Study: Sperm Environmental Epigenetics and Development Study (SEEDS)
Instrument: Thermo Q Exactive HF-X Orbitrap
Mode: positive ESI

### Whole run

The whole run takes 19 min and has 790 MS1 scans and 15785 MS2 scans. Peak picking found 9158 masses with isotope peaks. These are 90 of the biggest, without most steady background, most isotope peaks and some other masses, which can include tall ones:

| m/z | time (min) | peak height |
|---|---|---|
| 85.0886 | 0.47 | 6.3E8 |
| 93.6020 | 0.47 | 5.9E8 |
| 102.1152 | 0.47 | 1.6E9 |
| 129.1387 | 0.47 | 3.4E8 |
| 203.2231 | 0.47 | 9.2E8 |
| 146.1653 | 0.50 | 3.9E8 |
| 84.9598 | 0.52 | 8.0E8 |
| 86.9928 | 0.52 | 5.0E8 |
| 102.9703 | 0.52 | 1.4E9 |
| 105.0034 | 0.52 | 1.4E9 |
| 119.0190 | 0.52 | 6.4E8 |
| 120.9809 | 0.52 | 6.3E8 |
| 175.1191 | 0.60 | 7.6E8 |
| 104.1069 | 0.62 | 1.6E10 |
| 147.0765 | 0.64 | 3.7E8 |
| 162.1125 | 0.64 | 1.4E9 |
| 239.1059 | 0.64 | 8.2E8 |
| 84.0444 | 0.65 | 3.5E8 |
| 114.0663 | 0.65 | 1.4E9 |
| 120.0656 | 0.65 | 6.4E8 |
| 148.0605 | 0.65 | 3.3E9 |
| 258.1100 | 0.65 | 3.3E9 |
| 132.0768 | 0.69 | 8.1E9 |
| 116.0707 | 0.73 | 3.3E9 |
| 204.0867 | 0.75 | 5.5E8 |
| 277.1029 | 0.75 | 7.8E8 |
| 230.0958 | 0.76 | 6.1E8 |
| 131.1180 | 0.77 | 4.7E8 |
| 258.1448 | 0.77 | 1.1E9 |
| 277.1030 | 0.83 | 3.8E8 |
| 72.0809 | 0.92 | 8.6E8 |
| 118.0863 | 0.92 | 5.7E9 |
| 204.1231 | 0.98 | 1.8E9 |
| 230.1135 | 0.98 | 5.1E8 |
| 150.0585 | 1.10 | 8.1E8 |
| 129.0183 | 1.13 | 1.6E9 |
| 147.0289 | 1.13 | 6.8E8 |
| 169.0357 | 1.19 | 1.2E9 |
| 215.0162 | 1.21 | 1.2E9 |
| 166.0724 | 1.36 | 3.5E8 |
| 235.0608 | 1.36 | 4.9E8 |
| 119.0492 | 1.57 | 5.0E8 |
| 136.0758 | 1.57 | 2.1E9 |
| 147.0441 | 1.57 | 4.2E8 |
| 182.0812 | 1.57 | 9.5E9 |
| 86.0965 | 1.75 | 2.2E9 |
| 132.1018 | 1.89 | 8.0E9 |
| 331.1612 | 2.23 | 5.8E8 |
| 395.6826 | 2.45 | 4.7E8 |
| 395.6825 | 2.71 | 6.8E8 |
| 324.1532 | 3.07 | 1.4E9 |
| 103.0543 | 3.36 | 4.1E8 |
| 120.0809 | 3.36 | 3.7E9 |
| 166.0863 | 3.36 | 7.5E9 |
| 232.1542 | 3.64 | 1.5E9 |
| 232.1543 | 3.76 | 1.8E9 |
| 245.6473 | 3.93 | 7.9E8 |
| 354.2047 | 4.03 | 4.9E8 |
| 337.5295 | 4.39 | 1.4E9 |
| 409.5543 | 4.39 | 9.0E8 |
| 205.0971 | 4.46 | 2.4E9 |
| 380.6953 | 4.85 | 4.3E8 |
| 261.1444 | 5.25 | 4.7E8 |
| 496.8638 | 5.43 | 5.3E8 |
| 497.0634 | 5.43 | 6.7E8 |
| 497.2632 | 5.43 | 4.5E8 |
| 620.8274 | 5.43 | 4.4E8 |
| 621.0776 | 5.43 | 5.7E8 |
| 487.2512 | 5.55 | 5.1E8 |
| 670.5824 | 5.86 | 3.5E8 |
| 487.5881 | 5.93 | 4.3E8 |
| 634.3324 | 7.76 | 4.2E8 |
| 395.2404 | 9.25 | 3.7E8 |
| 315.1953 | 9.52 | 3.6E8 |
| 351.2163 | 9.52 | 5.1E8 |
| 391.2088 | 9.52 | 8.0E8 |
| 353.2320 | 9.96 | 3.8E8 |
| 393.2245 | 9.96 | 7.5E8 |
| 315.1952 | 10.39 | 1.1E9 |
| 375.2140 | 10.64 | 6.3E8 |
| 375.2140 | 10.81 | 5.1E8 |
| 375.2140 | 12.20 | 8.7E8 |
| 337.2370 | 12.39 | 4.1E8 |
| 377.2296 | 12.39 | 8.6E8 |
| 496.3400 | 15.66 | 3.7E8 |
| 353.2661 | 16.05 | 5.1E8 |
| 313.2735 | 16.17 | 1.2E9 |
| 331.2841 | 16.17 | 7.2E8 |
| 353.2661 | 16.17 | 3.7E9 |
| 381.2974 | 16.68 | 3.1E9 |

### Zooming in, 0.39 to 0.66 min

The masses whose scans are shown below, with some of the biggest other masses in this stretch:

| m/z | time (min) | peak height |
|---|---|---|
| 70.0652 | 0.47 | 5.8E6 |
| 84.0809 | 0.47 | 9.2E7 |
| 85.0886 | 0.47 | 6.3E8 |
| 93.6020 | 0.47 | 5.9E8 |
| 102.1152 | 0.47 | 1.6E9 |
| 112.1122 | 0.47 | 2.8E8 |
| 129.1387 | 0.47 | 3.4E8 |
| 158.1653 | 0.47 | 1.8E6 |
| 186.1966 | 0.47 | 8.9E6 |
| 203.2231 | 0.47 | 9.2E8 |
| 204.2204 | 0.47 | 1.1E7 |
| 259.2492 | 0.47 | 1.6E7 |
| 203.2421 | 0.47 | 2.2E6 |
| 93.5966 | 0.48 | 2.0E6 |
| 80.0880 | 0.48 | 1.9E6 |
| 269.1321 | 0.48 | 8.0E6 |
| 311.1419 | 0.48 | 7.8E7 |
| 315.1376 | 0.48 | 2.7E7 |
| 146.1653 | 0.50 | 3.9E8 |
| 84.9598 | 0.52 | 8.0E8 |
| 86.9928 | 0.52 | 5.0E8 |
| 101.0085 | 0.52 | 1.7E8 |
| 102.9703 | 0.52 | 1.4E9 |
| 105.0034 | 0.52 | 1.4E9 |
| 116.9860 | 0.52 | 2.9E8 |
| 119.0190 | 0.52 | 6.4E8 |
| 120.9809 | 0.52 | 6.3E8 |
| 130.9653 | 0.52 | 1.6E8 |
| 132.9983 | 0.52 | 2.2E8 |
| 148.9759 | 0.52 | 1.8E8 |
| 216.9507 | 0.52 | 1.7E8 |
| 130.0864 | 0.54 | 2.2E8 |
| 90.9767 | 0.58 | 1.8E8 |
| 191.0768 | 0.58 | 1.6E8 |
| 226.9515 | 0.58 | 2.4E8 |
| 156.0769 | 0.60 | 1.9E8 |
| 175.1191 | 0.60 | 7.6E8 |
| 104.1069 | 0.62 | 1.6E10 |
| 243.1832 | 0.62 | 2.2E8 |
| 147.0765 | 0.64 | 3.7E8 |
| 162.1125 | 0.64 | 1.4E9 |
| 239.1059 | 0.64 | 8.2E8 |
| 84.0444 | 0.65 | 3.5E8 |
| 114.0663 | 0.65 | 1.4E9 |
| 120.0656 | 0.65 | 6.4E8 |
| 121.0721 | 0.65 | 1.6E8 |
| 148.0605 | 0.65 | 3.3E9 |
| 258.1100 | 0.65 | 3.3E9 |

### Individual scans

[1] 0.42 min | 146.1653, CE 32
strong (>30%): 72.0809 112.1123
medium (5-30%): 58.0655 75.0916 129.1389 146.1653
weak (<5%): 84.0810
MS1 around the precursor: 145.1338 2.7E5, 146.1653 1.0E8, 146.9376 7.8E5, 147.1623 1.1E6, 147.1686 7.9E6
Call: Putatively spermidine (C7H19N3, [M+H]+): NCCCCNCCCN A positional isomer or stereoisomer could give the same spectrum. (Organic nitrogen compounds > Organonitrogen compounds).
Peak formulas, by exact mass:
m/z 58.0655 C3H8N+ loss of C4H12N2
m/z 72.0809 C4H10N+ (piece *CCCCN)
m/z 75.0916 C3H11N2+ loss of C4H9N
m/z 129.1389 C7H17N2+ loss of NH3
m/z 146.1653 C7H20N3+ (precursor)

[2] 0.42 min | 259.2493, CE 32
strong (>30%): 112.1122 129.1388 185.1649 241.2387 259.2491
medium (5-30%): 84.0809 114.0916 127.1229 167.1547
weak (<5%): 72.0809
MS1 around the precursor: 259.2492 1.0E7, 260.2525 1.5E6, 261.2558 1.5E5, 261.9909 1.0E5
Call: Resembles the [M+H]+ spectrum of N1-acetylspermine (CC(=O)NCCCNCCCCNCCCN, m/z 245.2336); the precursor differs by +CH2. (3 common, 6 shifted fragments) Likely C13H30N4O, observed as [M+H]+. Treat the relationship as a lead only.
Peak formulas, by exact mass:
m/z 72.0809 C4H10N+ loss of C9H21N3O
m/z 84.0809 C5H10N+ loss of C8H21N3O
m/z 112.1122 C7H14N+ loss of C6H17N3O
m/z 114.0916 C6H12NO+ loss of C7H19N3
m/z 129.1388 C7H17N2+ loss of C6H14N2O
m/z 185.1649 C10H21N2O+ loss of C3H10N2
m/z 241.2387 C13H29N4+ loss of H2O
m/z 259.2491 C13H31N4O+ (precursor)

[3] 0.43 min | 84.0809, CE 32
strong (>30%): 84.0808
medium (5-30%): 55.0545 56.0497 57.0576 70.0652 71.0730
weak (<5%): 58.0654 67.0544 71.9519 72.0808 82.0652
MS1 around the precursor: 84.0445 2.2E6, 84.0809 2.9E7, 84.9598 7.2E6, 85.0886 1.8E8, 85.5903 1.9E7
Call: The ion is C5H10N+. (p = 0.91).
Peak formulas, by exact mass:
m/z 55.0545 C4H7+ loss of CH3N
m/z 56.0497 C3H6N+ loss of C2H4
m/z 58.0654 C3H8N+ loss of C2H2
m/z 67.0544 C5H7+ loss of NH3
m/z 70.0652 C4H8N+ loss of CH2
m/z 84.0808 C5H10N+ (precursor)

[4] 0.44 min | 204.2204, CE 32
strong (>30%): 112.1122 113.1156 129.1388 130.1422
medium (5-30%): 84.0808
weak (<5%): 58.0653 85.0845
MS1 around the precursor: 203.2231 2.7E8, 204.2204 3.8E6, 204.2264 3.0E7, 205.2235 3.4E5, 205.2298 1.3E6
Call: Low-mass fragments fit 129.1388 C7H17N2+. The spectrum may be mixed.

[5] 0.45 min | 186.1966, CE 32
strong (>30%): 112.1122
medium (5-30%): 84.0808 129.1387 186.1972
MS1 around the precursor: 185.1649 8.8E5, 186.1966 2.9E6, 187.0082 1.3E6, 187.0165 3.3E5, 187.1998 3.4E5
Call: Ion C10H24N3+, likely [M+H]+ of C10H23N3; structure open. (p = 0.86).
Peak formulas, by exact mass:
m/z 84.0808 C5H10N+ loss of C5H14N2
m/z 112.1122 C7H14N+ loss of C3H10N2
m/z 129.1387 C7H17N2+ loss of C3H7N
m/z 186.1972 C10H24N3+ (precursor)

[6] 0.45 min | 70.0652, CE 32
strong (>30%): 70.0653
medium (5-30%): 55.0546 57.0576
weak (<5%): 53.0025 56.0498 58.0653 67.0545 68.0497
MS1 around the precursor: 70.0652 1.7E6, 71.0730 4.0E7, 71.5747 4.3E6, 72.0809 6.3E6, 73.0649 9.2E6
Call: Appears at about the same time as scan 3, whose fragments include this mass, so it may be a piece broken off in the ion source. Without that clue: Tentative composition C4H8N+. (p = 0.59).
Peak formulas, by exact mass:
m/z 56.0498 C3H6N+ loss of CH2
m/z 70.0653 C4H8N+ (precursor)

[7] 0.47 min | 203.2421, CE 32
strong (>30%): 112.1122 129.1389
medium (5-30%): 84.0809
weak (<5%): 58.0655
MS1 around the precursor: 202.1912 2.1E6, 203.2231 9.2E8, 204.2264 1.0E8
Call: Unassigned. The spectrum may be mixed.

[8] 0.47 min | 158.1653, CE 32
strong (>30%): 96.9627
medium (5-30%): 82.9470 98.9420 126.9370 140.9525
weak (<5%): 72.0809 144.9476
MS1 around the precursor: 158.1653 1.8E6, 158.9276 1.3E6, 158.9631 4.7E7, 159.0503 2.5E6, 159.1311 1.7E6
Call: The ion is C8H20N3+. This scan alone may not settle the call. Much of the strong signal is not assigned to this ion.

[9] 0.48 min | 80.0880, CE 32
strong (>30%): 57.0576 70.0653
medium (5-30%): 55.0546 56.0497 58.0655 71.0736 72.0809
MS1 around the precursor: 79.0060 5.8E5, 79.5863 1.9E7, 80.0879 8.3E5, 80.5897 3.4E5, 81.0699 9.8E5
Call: Unknown. The spectrum may be mixed.

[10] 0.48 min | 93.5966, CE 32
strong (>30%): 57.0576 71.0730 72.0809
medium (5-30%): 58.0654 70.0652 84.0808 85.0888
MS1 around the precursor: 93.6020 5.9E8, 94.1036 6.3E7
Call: No confident match or formula. The spectrum may be mixed.

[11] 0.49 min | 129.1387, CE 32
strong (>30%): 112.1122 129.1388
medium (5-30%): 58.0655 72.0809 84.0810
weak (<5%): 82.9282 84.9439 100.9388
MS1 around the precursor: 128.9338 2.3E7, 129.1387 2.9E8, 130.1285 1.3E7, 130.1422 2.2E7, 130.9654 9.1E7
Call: Elutes with scan 1, and together they fit one molecule, C7H19N3, as [M+H]+ there and [M+H-NH3]+ here. That would make the ion C7H17N2+.
Peak formulas, by exact mass:
m/z 58.0655 C3H8N+ loss of C4H9N
m/z 72.0809 C4H10N+ loss of C3H7N
m/z 84.0810 C5H10N+ loss of C2H7N
m/z 112.1122 C7H14N+ loss of NH3
m/z 129.1388 C7H17N2+ (precursor)

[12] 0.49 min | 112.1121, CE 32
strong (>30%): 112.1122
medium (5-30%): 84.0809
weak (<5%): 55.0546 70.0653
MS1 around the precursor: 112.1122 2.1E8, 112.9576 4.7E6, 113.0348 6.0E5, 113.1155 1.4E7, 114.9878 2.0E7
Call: The ion is C7H14N+. May be an in-source fragment. (p = 1.00).
Peak formulas, by exact mass:
m/z 55.0546 C4H7+ loss of C3H7N
m/z 70.0653 C4H8N+ loss of C3H6
m/z 84.0809 C5H10N+ loss of C2H4
m/z 112.1122 C7H14N+ (precursor)

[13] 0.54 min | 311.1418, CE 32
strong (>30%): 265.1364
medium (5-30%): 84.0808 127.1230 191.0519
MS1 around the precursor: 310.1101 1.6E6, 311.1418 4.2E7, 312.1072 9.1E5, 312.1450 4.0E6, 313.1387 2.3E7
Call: Mass differences fit CH2O2 to 265.1364. Low-mass fragments fit 127.1230 C7H15N2+, 84.0808 C5H10N+. Formula candidates: C15H23N2O3S+ 0.49.

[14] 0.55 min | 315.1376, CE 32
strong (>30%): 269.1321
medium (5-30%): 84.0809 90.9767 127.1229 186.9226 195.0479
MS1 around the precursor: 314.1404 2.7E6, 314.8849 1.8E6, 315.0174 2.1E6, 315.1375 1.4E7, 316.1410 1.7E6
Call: Tentative composition C14H23N2O4S+. (p = 0.51).
Peak formulas, by exact mass:
m/z 84.0809 C5H10N+
m/z 127.1229 C7H15N2+ loss of C7H8O4S
m/z 195.0479 C10H11O2S+ loss of C4H12N2O2
m/z 269.1321 C13H21N2O2S+ loss of CH2O2

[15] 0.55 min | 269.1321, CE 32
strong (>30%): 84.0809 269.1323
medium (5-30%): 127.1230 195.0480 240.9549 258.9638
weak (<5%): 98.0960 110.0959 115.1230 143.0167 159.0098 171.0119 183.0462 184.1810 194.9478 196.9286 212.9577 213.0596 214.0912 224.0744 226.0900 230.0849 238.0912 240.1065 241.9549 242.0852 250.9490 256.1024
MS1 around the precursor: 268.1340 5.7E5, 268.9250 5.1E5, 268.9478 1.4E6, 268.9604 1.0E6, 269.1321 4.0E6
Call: Elutes with scan 14, whose fragments include this mass, so it may be a piece broken off in the ion source. From this scan alone: Mass differences fit CH5N to 238.0912. Low-mass fragments fit 127.1230 C7H15N2+, 115.1230 C6H15N2+, 98.0960 C6H12N+, 84.0809 C5H10N+. Commonly read as 84.0809 (lysine or pipecolate immonium), though other structures fit. Formula candidates: C13H21N2O2S+ 0.31.

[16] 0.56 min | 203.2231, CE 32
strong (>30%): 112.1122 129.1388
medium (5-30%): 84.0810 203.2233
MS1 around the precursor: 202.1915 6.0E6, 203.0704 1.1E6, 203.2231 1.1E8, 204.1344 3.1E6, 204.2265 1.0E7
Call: Elutes with scan 5, and the two masses fit one molecule, C10H23N3, as [M+H]+ there and [M+NH4]+ here. The ion is then C10H27N4+.
Peak formulas, by exact mass:
m/z 84.0810 C5H10N+
m/z 129.1388 C7H17N2+ loss of C3H10N2
m/z 203.2233 C10H27N4+ (precursor)

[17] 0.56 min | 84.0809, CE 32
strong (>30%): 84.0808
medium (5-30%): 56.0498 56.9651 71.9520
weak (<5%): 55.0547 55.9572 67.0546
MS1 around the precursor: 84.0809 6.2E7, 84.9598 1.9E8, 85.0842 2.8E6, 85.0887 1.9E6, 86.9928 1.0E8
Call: Elutes with scan 12, which has this ion among its fragments, so it may be a piece formed before the scan. Going by this scan only: Tentative composition C5H10N+.

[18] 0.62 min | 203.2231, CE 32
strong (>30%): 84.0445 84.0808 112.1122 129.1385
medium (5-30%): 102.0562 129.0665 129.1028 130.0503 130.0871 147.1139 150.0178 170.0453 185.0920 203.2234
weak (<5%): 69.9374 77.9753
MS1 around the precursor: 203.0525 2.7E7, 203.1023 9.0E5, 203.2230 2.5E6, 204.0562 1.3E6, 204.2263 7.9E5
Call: Appears at about the same time as scan 5, and the two masses fit one molecule, C10H23N3, as [M+H]+ there and [M+NH4]+ here. From this scan alone: Low-mass fragments fit 129.1385 C7H17N2+. The spectrum may be mixed.

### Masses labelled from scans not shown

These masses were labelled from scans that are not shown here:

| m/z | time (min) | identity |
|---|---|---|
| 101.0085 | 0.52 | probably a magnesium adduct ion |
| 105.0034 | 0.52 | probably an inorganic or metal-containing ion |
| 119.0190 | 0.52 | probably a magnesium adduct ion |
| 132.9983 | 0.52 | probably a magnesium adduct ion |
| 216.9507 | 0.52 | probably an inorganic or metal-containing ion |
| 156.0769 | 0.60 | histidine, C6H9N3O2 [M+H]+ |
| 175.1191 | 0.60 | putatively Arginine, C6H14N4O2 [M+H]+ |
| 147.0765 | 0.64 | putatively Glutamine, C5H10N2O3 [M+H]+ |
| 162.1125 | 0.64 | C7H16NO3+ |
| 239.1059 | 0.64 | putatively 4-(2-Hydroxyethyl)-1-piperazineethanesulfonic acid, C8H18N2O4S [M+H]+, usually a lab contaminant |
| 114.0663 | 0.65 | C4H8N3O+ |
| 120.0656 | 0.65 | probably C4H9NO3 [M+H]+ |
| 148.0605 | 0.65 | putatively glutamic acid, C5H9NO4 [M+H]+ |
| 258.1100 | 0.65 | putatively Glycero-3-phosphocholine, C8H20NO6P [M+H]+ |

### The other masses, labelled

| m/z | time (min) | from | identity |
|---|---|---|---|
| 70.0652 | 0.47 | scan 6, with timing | C4H8N+, probably an in-source fragment of the molecule that gives 112.1122 (C7H14N+) |
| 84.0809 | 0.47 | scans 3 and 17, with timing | C5H10N+, probably an in-source fragment of the molecule that gives 112.1122 (C7H14N+) |
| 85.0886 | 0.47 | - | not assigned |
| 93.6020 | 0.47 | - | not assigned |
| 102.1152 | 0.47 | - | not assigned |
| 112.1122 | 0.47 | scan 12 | C7H14N+ |
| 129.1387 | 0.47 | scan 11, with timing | probably [M+H-NH3]+ of the molecule that gives 146.1653 (putatively spermidine) |
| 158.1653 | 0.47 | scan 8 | probably C8H20N3+ (the spectrum may be mixed) |
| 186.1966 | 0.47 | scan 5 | probably C10H23N3 [M+H]+ |
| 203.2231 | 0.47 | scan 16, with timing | probably [M+NH4]+ of the molecule that gives 186.1966 (C10H23N3) |
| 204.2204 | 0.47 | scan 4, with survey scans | probably an isotope peak of 203.2231 |
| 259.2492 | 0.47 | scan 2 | probably C13H30N4O [M+H]+ |
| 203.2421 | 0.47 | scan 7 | not assigned |
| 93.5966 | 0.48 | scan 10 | not assigned |
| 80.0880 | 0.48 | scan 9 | not assigned |
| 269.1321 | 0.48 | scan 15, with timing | probably an in-source fragment of the molecule that gives 315.1376 (tentatively C14H23N2O4S+) |
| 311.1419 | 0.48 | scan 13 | not assigned |
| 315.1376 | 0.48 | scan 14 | tentatively C14H23N2O4S+ |
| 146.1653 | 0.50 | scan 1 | putatively spermidine, C7H19N3 [M+H]+ |
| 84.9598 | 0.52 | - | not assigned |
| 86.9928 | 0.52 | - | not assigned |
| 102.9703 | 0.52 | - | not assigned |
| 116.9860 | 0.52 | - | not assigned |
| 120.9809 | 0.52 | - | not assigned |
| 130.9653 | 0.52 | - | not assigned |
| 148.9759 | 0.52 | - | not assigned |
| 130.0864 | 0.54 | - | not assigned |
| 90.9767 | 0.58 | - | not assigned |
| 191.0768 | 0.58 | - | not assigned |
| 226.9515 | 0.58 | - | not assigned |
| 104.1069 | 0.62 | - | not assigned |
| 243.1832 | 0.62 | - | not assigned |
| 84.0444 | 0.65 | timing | probably [M+H-2H2O]+ of the molecule that gives 120.0656 (C4H9NO3) |
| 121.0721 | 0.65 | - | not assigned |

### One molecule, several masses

- At 0.47 min, 2 masses probably come from one molecule, C10H23N3: 186.1966 [M+H]+ and 203.2231 [M+NH4]+.
- At 0.50 min, 2 masses probably come from one molecule, putatively spermidine (C7H19N3): 146.1653 [M+H]+ and 129.1387 [M+H-NH3]+.
- At 0.65 min, 2 masses probably come from one molecule, C4H9NO3: 120.0656 [M+H]+ and 84.0444 [M+H-2H2O]+.